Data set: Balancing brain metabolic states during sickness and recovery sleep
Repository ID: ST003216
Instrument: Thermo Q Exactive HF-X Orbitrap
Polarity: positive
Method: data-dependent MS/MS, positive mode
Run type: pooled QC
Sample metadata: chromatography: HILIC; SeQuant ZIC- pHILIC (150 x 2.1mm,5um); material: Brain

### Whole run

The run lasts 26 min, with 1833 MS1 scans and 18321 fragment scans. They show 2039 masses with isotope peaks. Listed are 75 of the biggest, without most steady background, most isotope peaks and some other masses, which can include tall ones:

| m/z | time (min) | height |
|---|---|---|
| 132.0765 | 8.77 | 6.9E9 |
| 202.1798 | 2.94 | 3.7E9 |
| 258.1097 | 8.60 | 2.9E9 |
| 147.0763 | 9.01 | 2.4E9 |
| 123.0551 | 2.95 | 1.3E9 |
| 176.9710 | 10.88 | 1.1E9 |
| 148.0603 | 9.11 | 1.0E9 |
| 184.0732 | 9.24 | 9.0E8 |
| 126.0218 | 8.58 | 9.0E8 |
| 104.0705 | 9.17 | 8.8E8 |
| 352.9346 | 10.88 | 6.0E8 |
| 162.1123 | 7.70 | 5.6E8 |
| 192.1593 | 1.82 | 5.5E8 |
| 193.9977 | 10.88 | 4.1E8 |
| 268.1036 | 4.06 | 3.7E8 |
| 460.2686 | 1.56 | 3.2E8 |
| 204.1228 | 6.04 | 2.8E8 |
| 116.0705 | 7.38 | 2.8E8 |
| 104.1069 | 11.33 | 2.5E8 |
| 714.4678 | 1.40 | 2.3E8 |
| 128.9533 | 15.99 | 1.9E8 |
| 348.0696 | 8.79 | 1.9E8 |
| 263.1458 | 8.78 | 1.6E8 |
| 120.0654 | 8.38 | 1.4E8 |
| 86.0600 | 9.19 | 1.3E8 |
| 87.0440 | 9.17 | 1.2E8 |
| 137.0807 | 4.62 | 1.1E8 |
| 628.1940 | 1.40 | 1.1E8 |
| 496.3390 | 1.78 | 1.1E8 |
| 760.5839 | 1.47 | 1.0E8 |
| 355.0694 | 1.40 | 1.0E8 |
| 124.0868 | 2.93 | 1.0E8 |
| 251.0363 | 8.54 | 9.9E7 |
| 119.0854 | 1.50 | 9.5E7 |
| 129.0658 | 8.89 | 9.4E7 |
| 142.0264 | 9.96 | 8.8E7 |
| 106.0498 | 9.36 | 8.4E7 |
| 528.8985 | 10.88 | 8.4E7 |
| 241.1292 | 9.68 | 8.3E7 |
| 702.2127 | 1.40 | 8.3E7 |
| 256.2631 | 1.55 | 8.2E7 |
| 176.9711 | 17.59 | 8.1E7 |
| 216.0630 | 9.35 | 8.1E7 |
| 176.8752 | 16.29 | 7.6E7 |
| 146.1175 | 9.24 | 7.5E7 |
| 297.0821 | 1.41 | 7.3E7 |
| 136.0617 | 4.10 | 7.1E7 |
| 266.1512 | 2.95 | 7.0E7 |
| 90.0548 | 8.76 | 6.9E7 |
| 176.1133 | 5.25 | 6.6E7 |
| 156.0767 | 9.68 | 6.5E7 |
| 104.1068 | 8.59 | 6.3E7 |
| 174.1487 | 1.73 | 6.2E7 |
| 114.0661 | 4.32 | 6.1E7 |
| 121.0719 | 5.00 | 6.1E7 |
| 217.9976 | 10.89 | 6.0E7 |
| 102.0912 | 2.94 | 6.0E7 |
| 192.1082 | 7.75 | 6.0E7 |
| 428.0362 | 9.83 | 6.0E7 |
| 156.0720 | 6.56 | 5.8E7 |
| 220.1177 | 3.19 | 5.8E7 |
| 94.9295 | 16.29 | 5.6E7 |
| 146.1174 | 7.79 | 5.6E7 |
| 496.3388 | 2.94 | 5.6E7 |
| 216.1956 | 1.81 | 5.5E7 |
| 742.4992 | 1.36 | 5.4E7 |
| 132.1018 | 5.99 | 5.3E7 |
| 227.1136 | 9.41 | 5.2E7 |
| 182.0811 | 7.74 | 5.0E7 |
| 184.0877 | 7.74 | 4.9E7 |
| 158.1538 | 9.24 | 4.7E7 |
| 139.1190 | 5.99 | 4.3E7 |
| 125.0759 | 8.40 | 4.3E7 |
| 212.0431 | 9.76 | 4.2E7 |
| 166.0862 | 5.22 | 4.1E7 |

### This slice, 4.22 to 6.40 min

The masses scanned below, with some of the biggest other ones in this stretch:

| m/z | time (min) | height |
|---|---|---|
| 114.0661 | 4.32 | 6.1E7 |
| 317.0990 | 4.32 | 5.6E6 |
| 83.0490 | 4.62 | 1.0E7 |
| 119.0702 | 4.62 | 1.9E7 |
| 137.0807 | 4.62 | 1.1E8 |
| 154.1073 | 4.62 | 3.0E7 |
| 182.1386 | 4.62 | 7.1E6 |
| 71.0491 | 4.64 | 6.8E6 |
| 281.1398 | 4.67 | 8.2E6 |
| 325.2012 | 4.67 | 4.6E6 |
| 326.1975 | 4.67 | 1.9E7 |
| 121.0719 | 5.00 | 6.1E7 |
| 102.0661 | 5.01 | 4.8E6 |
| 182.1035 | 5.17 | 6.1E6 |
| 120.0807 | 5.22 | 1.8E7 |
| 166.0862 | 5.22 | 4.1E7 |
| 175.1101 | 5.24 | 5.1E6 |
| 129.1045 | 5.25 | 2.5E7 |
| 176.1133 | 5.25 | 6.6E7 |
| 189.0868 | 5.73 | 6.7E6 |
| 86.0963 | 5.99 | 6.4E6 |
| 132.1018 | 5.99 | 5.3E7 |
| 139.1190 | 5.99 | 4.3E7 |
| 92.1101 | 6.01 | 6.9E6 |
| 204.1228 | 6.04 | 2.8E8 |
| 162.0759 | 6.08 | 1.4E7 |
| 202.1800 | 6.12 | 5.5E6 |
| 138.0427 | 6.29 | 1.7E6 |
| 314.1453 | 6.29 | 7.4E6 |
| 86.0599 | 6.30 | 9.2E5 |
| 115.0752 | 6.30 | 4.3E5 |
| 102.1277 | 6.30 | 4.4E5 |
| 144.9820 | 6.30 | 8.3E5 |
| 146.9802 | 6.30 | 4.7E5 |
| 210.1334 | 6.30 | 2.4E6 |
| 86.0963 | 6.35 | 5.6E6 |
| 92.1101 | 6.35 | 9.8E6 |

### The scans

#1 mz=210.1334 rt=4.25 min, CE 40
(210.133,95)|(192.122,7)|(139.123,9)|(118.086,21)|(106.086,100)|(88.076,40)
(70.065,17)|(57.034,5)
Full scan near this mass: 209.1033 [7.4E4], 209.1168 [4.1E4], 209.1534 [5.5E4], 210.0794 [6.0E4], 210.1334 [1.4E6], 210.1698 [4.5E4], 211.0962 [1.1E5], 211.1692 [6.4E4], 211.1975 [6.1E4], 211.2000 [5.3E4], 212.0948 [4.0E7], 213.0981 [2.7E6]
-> Composition C8H20NO5+; not identified further.
Peaks:
- 57.034 = C3H5O+
- 70.065 = C4H8N+
- 88.076 = C4H10NO+
- 106.086 = C4H12NO2+
- 118.086 = C5H12NO2+ (loss of C3H8O3)
- 192.122 = C8H18NO4+ (loss of H2O)
- 210.133 = C8H20NO5+ precursor

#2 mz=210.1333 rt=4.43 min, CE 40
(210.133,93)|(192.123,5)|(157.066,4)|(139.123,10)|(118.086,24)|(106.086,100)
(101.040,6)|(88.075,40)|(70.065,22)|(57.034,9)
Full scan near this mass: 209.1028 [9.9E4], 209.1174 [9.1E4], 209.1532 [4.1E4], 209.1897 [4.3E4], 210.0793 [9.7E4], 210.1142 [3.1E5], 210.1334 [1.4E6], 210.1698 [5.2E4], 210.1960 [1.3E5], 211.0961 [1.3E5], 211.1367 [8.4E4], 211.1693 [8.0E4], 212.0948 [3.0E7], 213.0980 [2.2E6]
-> Composition C8H20NO5+; not identified further.
Peaks:
- 57.034 = C3H5O+
- 70.065 = C4H8N+
- 88.075 = C4H10NO+
- 106.086 = C4H12NO2+
- 118.086 = C5H12NO2+ (loss of C3H8O3)
- 192.123 = C8H18NO4+ (loss of H2O)
- 210.133 = C8H20NO5+ precursor

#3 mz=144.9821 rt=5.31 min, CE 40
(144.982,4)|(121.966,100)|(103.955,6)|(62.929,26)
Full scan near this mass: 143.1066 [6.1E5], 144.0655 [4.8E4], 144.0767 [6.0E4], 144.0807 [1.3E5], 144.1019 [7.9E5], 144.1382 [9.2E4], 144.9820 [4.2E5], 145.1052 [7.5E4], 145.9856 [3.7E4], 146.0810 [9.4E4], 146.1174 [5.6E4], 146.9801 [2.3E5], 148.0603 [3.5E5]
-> Likely inorganic or metal-containing ion.

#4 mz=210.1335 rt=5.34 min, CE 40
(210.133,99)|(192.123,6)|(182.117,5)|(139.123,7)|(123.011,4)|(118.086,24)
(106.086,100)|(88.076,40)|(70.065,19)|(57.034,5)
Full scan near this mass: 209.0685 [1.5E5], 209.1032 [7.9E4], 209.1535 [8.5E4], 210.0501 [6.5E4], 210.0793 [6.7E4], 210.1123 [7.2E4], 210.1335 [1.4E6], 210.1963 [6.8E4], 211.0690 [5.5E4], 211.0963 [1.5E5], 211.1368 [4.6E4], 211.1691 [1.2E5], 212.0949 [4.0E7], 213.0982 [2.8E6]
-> [M+H]+ of C8H19NO5; probably bis-tris, OCCN(CCO)C(CO)(CO)CO or a near isomer.
Structure candidates for C8H19NO5 [M+H]+, most likely first:
- bis-tris, OCCN(CCO)C(CO)(CO)CO 44%
- other 56%
Peaks:
- 57.034 = C3H5O+
- 70.065 = C4H8N+
- 88.076 = C4H10NO+
- 106.086 = C4H12NO2+
- 118.086 = C5H12NO2+ (loss of C3H8O3)
- 192.123 = C8H18NO4+ (loss of H2O)
- 210.133 = C8H20NO5+ precursor

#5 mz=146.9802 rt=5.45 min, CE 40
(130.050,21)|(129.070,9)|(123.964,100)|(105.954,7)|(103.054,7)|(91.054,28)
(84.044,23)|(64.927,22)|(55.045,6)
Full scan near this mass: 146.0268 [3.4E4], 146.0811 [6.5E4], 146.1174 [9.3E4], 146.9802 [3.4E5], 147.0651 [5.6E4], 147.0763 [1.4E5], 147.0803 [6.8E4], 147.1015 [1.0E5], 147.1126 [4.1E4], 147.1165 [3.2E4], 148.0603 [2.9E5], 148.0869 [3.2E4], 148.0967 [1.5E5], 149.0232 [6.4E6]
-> Likely inorganic or metal-containing ion. A better scan would help confirm this. The spectrum may be mixed.

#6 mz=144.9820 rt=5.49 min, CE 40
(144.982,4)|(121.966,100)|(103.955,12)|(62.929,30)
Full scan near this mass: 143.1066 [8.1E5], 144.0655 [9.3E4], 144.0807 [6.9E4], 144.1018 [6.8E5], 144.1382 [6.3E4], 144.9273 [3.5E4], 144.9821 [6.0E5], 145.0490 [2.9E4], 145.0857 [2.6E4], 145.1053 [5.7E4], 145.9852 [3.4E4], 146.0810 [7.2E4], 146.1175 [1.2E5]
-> Likely inorganic or metal-containing ion.

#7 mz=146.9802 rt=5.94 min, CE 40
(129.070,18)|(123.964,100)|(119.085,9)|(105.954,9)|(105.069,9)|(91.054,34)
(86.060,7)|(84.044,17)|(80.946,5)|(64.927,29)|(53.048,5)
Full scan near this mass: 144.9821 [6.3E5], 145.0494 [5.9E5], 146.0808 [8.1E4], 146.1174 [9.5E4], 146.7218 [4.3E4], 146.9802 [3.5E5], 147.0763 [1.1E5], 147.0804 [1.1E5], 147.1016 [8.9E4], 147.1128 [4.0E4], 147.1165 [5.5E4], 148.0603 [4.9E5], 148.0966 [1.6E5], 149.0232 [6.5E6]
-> Likely inorganic or metal-containing ion. A better scan would help confirm this. The spectrum may be mixed.

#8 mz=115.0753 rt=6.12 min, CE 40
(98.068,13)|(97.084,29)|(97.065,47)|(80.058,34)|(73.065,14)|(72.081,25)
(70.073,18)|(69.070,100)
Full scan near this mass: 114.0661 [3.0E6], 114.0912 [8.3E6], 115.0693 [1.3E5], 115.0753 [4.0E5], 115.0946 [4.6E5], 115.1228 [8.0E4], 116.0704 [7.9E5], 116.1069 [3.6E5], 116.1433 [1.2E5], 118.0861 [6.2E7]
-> C6H11O2+; most likely C6H10O2 as [M+H]+. No structure assigned. Class: Lactones.
Structure candidates for C6H10O2 [M+H]+, most likely first:
- Caprolactone, O=C1CCCCCO1 26%
- Hexane-2,5-dione, CC(=O)CCC(C)=O 4%
- Gamma-Caprolactone, CCC1CCC(=O)O1 4%
- 3,4-hexanedione, CCC(=O)C(=O)CC 4%
- other 62%
Peaks:
- 69.070 = C5H9+ (loss of CH2O2)
- 73.065 = C4H9O+ (loss of C2H2O)
- 97.065 = C6H9O+ (loss of H2O)

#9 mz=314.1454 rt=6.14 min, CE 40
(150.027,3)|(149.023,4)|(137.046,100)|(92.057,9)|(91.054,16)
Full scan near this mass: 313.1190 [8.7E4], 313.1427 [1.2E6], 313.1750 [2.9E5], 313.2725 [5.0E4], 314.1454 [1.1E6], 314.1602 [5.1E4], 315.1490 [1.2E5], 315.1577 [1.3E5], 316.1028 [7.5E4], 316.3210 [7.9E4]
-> Tentative composition C19H21O4+. What was isolated is the M+1 isotope of that ion.

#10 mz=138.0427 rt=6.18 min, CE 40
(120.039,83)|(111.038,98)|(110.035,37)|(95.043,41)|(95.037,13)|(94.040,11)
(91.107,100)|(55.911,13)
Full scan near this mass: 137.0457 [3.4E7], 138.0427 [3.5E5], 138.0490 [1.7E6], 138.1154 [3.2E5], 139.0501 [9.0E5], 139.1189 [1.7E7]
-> Low-mass fragments fit 110.035 C4H4N3O+, 94.040 C4H4N3+. The spectrum may be mixed.

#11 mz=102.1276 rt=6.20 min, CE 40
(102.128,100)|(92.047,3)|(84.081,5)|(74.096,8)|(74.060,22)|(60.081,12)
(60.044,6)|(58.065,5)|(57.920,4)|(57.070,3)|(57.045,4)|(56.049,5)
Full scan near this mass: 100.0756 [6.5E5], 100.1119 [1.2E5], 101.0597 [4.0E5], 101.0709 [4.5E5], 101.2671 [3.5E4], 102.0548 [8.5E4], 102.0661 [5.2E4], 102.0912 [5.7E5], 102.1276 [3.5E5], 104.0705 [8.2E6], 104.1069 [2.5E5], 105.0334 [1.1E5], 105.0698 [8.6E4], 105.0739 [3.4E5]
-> Composition C6H16N+; not identified further. The spectrum may be mixed.

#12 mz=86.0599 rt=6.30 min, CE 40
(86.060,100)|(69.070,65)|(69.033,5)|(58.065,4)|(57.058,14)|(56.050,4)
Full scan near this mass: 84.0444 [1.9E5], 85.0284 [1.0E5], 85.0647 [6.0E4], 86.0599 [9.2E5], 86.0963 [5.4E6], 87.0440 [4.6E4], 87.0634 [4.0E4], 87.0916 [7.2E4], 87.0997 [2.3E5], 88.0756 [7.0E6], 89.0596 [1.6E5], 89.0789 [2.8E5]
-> C4H8NO+; most likely C4H7NO as [M+H]+. No structure assigned. The spectrum may be mixed.

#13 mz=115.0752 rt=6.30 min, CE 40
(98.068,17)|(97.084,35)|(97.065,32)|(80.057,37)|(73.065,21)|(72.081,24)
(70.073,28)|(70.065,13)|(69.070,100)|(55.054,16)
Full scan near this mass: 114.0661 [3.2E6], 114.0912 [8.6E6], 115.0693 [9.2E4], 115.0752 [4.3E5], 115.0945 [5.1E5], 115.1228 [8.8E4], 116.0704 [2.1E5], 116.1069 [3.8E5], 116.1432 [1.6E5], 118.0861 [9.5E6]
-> Neutral losses: H2O to 97.065, CH2O2 to 69.070. Low-mass fragments fit 97.065 C6H9O+, 73.065 C4H9O+, 70.065 C4H8N+, 69.070 C5H9+, 55.054 C4H7+. The spectrum may be mixed.

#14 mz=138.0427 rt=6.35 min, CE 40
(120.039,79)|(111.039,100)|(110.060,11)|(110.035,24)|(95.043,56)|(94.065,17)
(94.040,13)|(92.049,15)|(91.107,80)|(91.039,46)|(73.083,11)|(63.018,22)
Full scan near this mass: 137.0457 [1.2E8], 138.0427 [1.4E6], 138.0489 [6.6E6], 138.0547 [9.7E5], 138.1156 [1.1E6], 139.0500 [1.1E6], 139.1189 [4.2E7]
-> Low-mass fragments fit 110.035 C4H4N3O+, 94.040 C4H4N3+, 92.049 C6H6N+. The spectrum may be mixed.

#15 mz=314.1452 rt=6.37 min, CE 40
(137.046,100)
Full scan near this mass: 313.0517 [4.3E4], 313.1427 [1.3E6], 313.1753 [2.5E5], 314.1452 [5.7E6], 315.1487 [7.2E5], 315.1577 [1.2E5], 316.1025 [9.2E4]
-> Low-mass fragments fit 137.046 C5H5N4O+. Ranked ion formulas (unconfirmed): C12H20N5O5+, score 0.17.

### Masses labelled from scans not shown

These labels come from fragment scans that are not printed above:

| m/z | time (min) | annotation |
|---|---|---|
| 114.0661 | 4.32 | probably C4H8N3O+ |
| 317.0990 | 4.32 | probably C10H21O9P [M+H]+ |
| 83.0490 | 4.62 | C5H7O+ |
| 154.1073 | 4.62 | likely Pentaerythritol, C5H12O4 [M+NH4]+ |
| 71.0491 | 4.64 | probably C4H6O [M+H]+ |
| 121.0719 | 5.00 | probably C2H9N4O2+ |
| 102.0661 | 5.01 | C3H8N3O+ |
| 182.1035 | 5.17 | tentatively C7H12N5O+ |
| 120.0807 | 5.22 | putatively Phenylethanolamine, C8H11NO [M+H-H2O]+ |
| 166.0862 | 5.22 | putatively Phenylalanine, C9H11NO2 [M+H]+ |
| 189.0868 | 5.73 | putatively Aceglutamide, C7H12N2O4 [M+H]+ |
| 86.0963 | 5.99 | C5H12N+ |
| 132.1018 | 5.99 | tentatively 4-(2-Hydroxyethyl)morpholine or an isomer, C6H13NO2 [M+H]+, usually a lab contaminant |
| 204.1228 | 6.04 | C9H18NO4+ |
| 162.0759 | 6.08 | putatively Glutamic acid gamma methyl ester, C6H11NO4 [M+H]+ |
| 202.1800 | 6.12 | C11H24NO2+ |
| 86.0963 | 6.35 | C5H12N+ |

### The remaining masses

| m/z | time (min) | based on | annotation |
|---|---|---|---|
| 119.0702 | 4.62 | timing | probably [M+H-H2O]+ of the molecule that gives 154.1073 (likely Pentaerythritol) |
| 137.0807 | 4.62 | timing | probably [M+H]+ of the molecule that gives 154.1073 (likely Pentaerythritol) |
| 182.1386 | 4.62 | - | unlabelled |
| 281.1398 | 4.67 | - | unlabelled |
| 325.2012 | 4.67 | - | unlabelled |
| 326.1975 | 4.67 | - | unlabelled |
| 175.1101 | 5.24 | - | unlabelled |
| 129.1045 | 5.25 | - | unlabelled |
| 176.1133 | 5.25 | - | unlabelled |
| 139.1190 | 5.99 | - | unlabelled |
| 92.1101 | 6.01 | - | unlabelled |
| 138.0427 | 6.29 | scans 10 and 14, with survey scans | probably an isotope peak of 137.0457 |
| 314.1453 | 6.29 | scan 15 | unlabelled |
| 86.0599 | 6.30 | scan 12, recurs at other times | probably C4H7NO [M+H]+ (the spectrum may be mixed) (perhaps background, or a peak's tail) |
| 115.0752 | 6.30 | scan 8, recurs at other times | probably C6H10O2 [M+H]+ (perhaps background, or a peak's tail) |
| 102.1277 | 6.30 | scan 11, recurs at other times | probably C6H16N+ (the spectrum may be mixed) (perhaps background, or a peak's tail) |
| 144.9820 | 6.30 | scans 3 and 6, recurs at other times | probably an inorganic or metal-containing ion (perhaps background, or a peak's tail) |
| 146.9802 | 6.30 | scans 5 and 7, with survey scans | probably an isotope peak of 144.9820 |
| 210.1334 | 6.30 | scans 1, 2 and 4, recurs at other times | likely bis-tris or an isomer, C8H19NO5 [M+H]+, usually a lab contaminant (perhaps background, or a peak's tail) |
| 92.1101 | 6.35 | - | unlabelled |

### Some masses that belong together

- At 4.62 min, 3 masses probably come from one molecule, likely Pentaerythritol (C5H12O4): 154.1073 [M+NH4]+, 137.0807 [M+H]+ and 119.0702 [M+H-H2O]+.